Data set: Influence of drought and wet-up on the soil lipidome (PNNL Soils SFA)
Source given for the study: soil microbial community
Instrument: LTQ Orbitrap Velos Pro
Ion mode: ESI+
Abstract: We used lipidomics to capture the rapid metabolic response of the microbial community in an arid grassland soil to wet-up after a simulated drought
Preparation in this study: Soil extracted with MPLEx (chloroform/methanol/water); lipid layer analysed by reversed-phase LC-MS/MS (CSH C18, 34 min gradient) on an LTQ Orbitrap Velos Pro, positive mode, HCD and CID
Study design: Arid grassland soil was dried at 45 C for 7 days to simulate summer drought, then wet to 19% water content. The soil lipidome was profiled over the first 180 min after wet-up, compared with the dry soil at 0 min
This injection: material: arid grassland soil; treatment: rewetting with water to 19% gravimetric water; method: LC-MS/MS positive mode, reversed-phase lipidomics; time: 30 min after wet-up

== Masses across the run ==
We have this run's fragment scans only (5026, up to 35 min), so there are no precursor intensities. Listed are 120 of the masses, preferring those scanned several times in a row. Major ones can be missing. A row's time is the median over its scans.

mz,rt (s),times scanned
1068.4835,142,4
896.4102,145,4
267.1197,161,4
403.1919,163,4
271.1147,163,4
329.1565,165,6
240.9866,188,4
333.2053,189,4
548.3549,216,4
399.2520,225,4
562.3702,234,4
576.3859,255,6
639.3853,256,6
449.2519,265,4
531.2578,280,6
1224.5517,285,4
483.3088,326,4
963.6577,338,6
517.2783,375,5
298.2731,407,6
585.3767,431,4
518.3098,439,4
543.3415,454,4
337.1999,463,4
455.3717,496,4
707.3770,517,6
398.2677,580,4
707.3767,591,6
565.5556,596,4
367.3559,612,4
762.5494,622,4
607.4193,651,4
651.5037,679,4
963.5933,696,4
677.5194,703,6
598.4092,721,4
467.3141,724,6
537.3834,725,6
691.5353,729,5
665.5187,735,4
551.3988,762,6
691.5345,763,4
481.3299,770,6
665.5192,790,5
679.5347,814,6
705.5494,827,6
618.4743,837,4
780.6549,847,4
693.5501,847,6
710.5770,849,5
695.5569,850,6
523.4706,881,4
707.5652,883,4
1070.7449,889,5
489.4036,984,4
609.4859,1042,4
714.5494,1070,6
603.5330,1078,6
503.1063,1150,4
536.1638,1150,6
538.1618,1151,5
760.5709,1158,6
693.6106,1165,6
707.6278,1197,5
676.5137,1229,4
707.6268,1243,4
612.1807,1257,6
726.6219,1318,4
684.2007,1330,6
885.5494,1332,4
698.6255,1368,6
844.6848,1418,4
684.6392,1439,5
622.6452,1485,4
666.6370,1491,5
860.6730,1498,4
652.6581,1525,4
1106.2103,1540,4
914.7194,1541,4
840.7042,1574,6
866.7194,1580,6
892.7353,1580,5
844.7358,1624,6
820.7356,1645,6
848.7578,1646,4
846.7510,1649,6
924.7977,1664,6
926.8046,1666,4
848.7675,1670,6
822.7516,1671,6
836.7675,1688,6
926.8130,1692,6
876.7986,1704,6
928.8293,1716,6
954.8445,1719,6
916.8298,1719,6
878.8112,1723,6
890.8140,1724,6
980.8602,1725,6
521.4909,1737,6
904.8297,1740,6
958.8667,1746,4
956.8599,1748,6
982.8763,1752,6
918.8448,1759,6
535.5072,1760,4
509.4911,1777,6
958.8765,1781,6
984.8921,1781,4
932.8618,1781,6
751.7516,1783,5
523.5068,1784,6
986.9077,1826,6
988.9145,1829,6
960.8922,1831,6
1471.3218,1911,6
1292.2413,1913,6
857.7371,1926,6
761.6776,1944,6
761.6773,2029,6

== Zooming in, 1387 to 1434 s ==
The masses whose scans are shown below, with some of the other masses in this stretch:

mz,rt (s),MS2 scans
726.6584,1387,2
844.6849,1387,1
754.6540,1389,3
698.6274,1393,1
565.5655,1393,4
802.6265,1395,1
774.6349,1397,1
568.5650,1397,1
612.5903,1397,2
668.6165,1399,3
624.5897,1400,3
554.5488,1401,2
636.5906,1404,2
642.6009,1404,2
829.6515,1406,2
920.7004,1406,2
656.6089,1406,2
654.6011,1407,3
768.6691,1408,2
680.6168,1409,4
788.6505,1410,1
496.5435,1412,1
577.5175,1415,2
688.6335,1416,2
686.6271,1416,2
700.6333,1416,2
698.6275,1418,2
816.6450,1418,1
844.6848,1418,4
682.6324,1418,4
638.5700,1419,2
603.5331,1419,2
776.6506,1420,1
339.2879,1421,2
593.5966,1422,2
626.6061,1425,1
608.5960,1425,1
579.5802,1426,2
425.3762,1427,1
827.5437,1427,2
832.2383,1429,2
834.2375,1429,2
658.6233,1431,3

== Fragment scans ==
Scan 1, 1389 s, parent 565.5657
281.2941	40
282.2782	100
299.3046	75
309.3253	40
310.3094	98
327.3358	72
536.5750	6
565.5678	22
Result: Likely N-[2-(hexadecanoylamino)ethyl]octadecanamide, CCCCCCCCCCCCCCCCCC(=O)NCCNC(=O)CCCCCCCCCCCCCCC or a close isomer (C36H72N2O2, [M+H]+). Estimated probability 0.73. Class: Fatty Acyls.
Peaks: 281.2941: C18H37N2+; 282.2782: C18H36NO+; 299.3046: C18H39N2O+; 309.3253: C20H41N2+; 310.3094: C20H40NO+; 327.3358: C20H43N2O+; 565.5678: C36H73N2O2+ (precursor)

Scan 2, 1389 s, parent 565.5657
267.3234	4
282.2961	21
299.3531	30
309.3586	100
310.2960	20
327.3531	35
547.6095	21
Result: Composition C36H73N2O2+; not identified further. A better scan would help confirm this. Much of the strong signal is not assigned to this ion.

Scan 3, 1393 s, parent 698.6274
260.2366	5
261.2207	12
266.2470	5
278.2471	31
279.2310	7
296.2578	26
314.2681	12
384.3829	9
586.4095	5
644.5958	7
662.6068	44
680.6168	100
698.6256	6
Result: C42H84NO6+; most likely C42H83NO6 as [M+H]+. No structure assigned. Estimated probability 0.99.
Peaks: 260.2366: C18H30N+; 261.2207: C18H29O+; 266.2470: C17H32NO+; 278.2471: C18H32NO+; 279.2310: C18H31O2+; 296.2578: C18H34NO2+; 314.2681: C18H36NO3+; 384.3829: C24H50NO2+; 644.5958: C42H78NO3+ loss of 3 H2O; 662.6068: C42H80NO4+ loss of 2 H2O; 680.6168: C42H82NO5+ loss of H2O; 698.6256: C42H84NO6+ (precursor)

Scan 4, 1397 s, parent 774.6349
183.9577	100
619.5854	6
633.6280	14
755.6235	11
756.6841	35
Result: Tentative composition C44H89NO7P+. A better scan would help confirm this. Much of the strong signal is not assigned to this ion.

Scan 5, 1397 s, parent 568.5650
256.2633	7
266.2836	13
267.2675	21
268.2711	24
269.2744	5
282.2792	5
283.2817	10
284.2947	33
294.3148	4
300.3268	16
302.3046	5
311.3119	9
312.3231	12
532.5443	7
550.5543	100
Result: Level 3: C36H73NO3 | [M+H]+ | Cer 36:0;O2 or isomer. Belongs to ceramide.
Peaks: 256.2633: C16H34NO+; 266.2836: C18H36N+; 284.2947: C18H38NO+; 294.3148: C20H40N+; 302.3046: C18H40NO2+; 532.5443: C36H70NO+ loss of 2 H2O; 550.5543: C36H72NO2+ loss of H2O

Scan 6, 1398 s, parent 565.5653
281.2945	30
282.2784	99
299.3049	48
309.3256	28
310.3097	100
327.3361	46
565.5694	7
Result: Likely N-[2-(hexadecanoylamino)ethyl]octadecanamide, CCCCCCCCCCCCCCCCCC(=O)NCCNC(=O)CCCCCCCCCCCCCCC or a close isomer (C36H72N2O2, [M+H]+). Estimated probability 0.73. Class: Fatty Acyls.
Peaks: 281.2945: C18H37N2+; 282.2784: C18H36NO+; 299.3049: C18H39N2O+; 309.3256: C20H41N2+; 310.3097: C20H40NO+; 327.3361: C20H43N2O+; 565.5694: C36H73N2O2+ (precursor)

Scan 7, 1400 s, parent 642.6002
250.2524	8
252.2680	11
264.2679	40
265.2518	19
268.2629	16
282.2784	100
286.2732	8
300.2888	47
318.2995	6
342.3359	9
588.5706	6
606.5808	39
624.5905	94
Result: Lipid Cer 39:0;O4 (C39H79NO5, [M+H]+); chains and positions are not fixed. Estimated probability 0.92.
Peaks: 250.2524: C17H32N+; 252.2680: C17H34N+; 264.2679: C18H34N+; 265.2518: C18H33O+; 268.2629: C17H34NO+; 282.2784: C18H36NO+; 286.2732: C17H36NO2+; 300.2888: C18H38NO2+; 318.2995: C18H40NO3+; 342.3359: C21H44NO2+; 588.5706: C39H74NO2+ loss of 3 H2O; 606.5808: C39H76NO3+ loss of 2 H2O; 624.5905: C39H78NO4+ loss of H2O

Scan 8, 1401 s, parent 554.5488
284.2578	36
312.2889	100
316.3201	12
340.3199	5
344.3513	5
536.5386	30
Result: Tentatively the lipid Cer 35:0;O2 (C35H71NO3, [M+H]+). Estimated probability 0.66.
Peaks: 284.2578: C17H34NO2+; 312.2889: C19H38NO2+; 316.3201: C19H42NO2+; 340.3199: C21H42NO2+; 344.3513: C21H46NO2+; 536.5386: C35H70NO2+ loss of H2O

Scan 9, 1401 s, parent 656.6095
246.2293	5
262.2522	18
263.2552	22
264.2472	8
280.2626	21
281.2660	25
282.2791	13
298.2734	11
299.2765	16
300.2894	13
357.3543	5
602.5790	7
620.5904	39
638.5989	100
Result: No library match. Formula: undetermined. Precursor loses H2O to 638.5989, 2 H2O to 620.5904.

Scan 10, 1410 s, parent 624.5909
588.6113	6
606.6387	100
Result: Elutes with scan 7, and together they fit one molecule, C39H79NO5, as [M+H]+ there and [M+H-H2O]+ here. So this ion is probably C39H78NO4+.

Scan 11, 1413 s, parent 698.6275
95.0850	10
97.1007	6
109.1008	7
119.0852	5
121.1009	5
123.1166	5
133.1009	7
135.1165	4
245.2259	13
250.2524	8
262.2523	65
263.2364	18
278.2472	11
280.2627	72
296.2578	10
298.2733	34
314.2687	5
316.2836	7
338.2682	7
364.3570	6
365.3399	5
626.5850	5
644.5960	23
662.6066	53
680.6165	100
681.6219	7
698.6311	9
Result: C42H84NO6+; most likely C42H83NO6 as [M+H]+. No structure assigned. Estimated probability 0.99. Class: Sphingolipids.
Peaks: 95.0850: C7H11+; 97.1007: C7H13+; 109.1008: C8H13+; 119.0852: C9H11+; 121.1009: C9H13+; 123.1166: C9H15+; 133.1009: C10H13+; 135.1165: C10H15+; 245.2259: C18H29+; 250.2524: C17H32N+; 262.2523: C18H32N+; 263.2364: C18H31O+; 278.2472: C18H32NO+; 280.2627: C18H34NO+; 296.2578: C18H34NO2+; 298.2733: C18H36NO2+; 314.2687: C18H36NO3+; 316.2836: C18H38NO3+; 338.2682: C20H36NO3+; 364.3570: C24H46NO+; 365.3399: C24H45O2+; 626.5850: C42H76NO2+; 644.5960: C42H78NO3+ loss of 3 H2O; 662.6066: C42H80NO4+ loss of 2 H2O; 680.6165: C42H82NO5+ loss of H2O; 698.6311: C42H84NO6+ (precursor)

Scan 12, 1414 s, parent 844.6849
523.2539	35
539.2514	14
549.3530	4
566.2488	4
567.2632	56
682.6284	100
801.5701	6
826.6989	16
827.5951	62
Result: Tentative composition C48H94NO10+. Much of the strong signal is not assigned to this ion.

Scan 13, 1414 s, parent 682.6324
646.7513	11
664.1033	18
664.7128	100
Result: Tentative composition C42H84NO5+. Much of the strong signal is not assigned to this ion.

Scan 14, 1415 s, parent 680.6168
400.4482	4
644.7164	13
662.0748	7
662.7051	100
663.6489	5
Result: Composition C42H82NO5+; not identified further. A better scan would help confirm this. Much of the strong signal is not assigned to this ion.

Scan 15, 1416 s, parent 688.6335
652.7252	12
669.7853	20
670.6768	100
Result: Composition C41H84NO6+; not identified further. What was isolated is the M+2 isotope of that ion.

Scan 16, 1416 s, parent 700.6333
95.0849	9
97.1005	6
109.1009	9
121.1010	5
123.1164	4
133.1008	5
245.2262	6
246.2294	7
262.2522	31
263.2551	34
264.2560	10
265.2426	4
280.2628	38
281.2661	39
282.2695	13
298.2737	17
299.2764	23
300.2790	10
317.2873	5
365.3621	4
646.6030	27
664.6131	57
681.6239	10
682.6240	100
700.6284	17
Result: Tentative composition C42H84NO6+. What was isolated is the M+2 isotope of that ion.

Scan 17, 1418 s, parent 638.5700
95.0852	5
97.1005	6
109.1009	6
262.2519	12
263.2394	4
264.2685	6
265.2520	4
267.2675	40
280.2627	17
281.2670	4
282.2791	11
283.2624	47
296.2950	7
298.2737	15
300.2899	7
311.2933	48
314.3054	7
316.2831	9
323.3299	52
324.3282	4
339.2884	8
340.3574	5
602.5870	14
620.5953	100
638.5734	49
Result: Tentative composition C39H76NO5+. Estimated probability 0.80.
Peaks: 95.0852: C7H11+; 97.1005: C7H13+; 109.1009: C8H13+; 262.2519: C18H32N+; 264.2685: C18H34N+; 265.2520: C18H33O+; 267.2675: C18H35O+; 280.2627: C18H34NO+; 282.2791: C18H36NO+; 283.2624: C18H35O2+; 296.2950: C19H38NO+; 298.2737: C18H36NO2+; 300.2899: C18H38NO2+; 311.2933: C20H39O2+; 314.3054: C19H40NO2+; 316.2831: C18H38NO3+; 323.3299: C22H43O+; 339.2884: C21H39O3+; 340.3574: C22H46NO+; 638.5734: C39H76NO5+ (precursor)

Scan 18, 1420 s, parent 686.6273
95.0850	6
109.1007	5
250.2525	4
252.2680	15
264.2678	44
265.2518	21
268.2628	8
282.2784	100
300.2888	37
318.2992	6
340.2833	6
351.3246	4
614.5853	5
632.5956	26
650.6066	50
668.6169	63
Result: Tentatively the lipid Cer 41:0;O5 (C41H83NO6, [M+H]+). Estimated probability 0.78.
Peaks: 95.0850: C7H11+; 109.1007: C8H13+; 250.2525: C17H32N+; 252.2680: C17H34N+; 264.2678: C18H34N+; 265.2518: C18H33O+; 268.2628: C17H34NO+; 282.2784: C18H36NO+; 300.2888: C18H38NO2+; 318.2992: C18H40NO3+; 340.2833: C20H38NO3+; 351.3246: C23H43O2+; 614.5853: C41H76NO2+; 632.5956: C41H78NO3+ loss of 3 H2O; 650.6066: C41H80NO4+ loss of 2 H2O; 668.6169: C41H82NO5+ loss of H2O

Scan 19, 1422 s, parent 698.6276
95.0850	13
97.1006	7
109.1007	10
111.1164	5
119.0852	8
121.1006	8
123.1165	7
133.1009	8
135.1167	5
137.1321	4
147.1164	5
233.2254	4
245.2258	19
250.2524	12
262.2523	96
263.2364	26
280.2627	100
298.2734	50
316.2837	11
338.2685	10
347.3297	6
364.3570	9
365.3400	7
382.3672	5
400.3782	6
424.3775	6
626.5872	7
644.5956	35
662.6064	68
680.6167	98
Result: C42H84NO6+; most likely C42H83NO6 as [M+H]+. No structure assigned. Estimated probability 0.99. Class: Sphingolipids.
Peaks: 95.0850: C7H11+; 97.1006: C7H13+; 109.1007: C8H13+; 111.1164: C8H15+; 119.0852: C9H11+; 121.1006: C9H13+; 123.1165: C9H15+; 133.1009: C10H13+; 135.1167: C10H15+; 137.1321: C10H17+; 147.1164: C11H15+; 233.2254: C17H29+; 245.2258: C18H29+; 250.2524: C17H32N+; 262.2523: C18H32N+; 263.2364: C18H31O+; 280.2627: C18H34NO+; 298.2734: C18H36NO2+; 316.2837: C18H38NO3+; 338.2685: C20H36NO3+; 347.3297: C24H43O+; 364.3570: C24H46NO+; 365.3400: C24H45O2+; 382.3672: C24H48NO2+; 400.3782: C24H50NO3+; 424.3775: C26H50NO3+; 626.5872: C42H76NO2+; 644.5956: C42H78NO3+ loss of 3 H2O; 662.6064: C42H80NO4+ loss of 2 H2O; 680.6167: C42H82NO5+ loss of H2O

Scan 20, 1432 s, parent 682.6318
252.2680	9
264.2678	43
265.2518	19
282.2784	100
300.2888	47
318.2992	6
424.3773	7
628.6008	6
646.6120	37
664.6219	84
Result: Tentatively the lipid Cer 42:1;O4 (C42H83NO5, [M+H]+). Estimated probability 0.55.
Peaks: 252.2680: C17H34N+; 264.2678: C18H34N+; 265.2518: C18H33O+; 282.2784: C18H36NO+; 300.2888: C18H38NO2+; 318.2992: C18H40NO3+; 424.3773: C26H50NO3+; 628.6008: C42H78NO2+ loss of 3 H2O; 646.6120: C42H80NO3+ loss of 2 H2O; 664.6219: C42H82NO4+ loss of H2O

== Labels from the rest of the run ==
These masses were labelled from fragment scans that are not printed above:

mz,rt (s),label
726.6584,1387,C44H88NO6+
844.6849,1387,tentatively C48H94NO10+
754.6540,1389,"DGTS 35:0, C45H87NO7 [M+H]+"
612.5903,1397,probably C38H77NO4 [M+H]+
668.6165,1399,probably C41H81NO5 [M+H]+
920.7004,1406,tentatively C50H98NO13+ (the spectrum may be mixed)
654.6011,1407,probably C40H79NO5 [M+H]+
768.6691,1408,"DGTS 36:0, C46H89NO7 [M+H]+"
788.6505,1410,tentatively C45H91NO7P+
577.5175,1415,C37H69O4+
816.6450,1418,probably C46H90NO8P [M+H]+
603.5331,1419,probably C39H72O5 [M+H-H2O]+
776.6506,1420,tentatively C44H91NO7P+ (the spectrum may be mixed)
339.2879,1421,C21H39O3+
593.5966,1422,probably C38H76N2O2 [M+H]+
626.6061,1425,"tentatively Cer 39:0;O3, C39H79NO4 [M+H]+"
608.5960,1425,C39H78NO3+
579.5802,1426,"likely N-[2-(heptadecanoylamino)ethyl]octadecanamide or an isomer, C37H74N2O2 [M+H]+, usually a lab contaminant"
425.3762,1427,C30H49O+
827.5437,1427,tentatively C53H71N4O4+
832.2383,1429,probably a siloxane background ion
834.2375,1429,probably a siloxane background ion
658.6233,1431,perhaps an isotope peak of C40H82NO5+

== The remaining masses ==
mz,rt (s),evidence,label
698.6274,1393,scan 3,probably C42H83NO6 [M+H]+
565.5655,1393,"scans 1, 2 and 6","likely N-[2-(hexadecanoylamino)ethyl]octadecanamide or an isomer, C36H72N2O2 [M+H]+, usually a lab contaminant"
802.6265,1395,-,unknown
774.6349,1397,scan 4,tentatively C44H89NO7P+ (the spectrum may be mixed)
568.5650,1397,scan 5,"tentatively Cer 36:0;O2 or an isomer, C36H73NO3 [M+H]+"
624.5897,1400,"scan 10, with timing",probably [M+H-H2O]+ of the molecule that gives 642.6009 (Cer 39:0;O4)
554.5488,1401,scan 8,"tentatively Cer 35:0;O2, C35H71NO3 [M+H]+"
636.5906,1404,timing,probably [M+H-H2O]+ of the molecule that gives 654.6011 (C40H79NO5)
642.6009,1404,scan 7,"Cer 39:0;O4, C39H79NO5 [M+H]+"
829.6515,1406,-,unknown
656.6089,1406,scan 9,unknown
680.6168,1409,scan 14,probably C42H82NO5+ (the spectrum may be mixed)
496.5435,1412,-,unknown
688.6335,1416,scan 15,perhaps an isotope peak of C41H84NO6+
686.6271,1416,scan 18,"tentatively Cer 41:0;O5, C41H83NO6 [M+H]+"
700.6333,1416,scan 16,perhaps an isotope peak of C42H84NO6+
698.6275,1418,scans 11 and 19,probably C42H83NO6 [M+H]+
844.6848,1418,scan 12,tentatively C48H94NO10+ (the spectrum may be mixed)
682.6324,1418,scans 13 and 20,"tentatively Cer 42:1;O4, C42H83NO5 [M+H]+"
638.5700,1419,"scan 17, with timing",probably [M+NH4]+ of the molecule that gives 603.5331 (C39H72O5)

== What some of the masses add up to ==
- At 1404 s, 2 masses probably come from one molecule, Cer 39:0;O4 (C39H79NO5): 642.6009 [M+H]+ and 624.5897 [M+H-H2O]+.
- At 1407 s, 2 masses probably come from one molecule, C40H79NO5: 654.6011 [M+H]+ and 636.5906 [M+H-H2O]+.
- At 1419 s, 2 masses probably come from one molecule, C39H72O5: 603.5331 [M+H-H2O]+ and 638.5700 [M+NH4]+.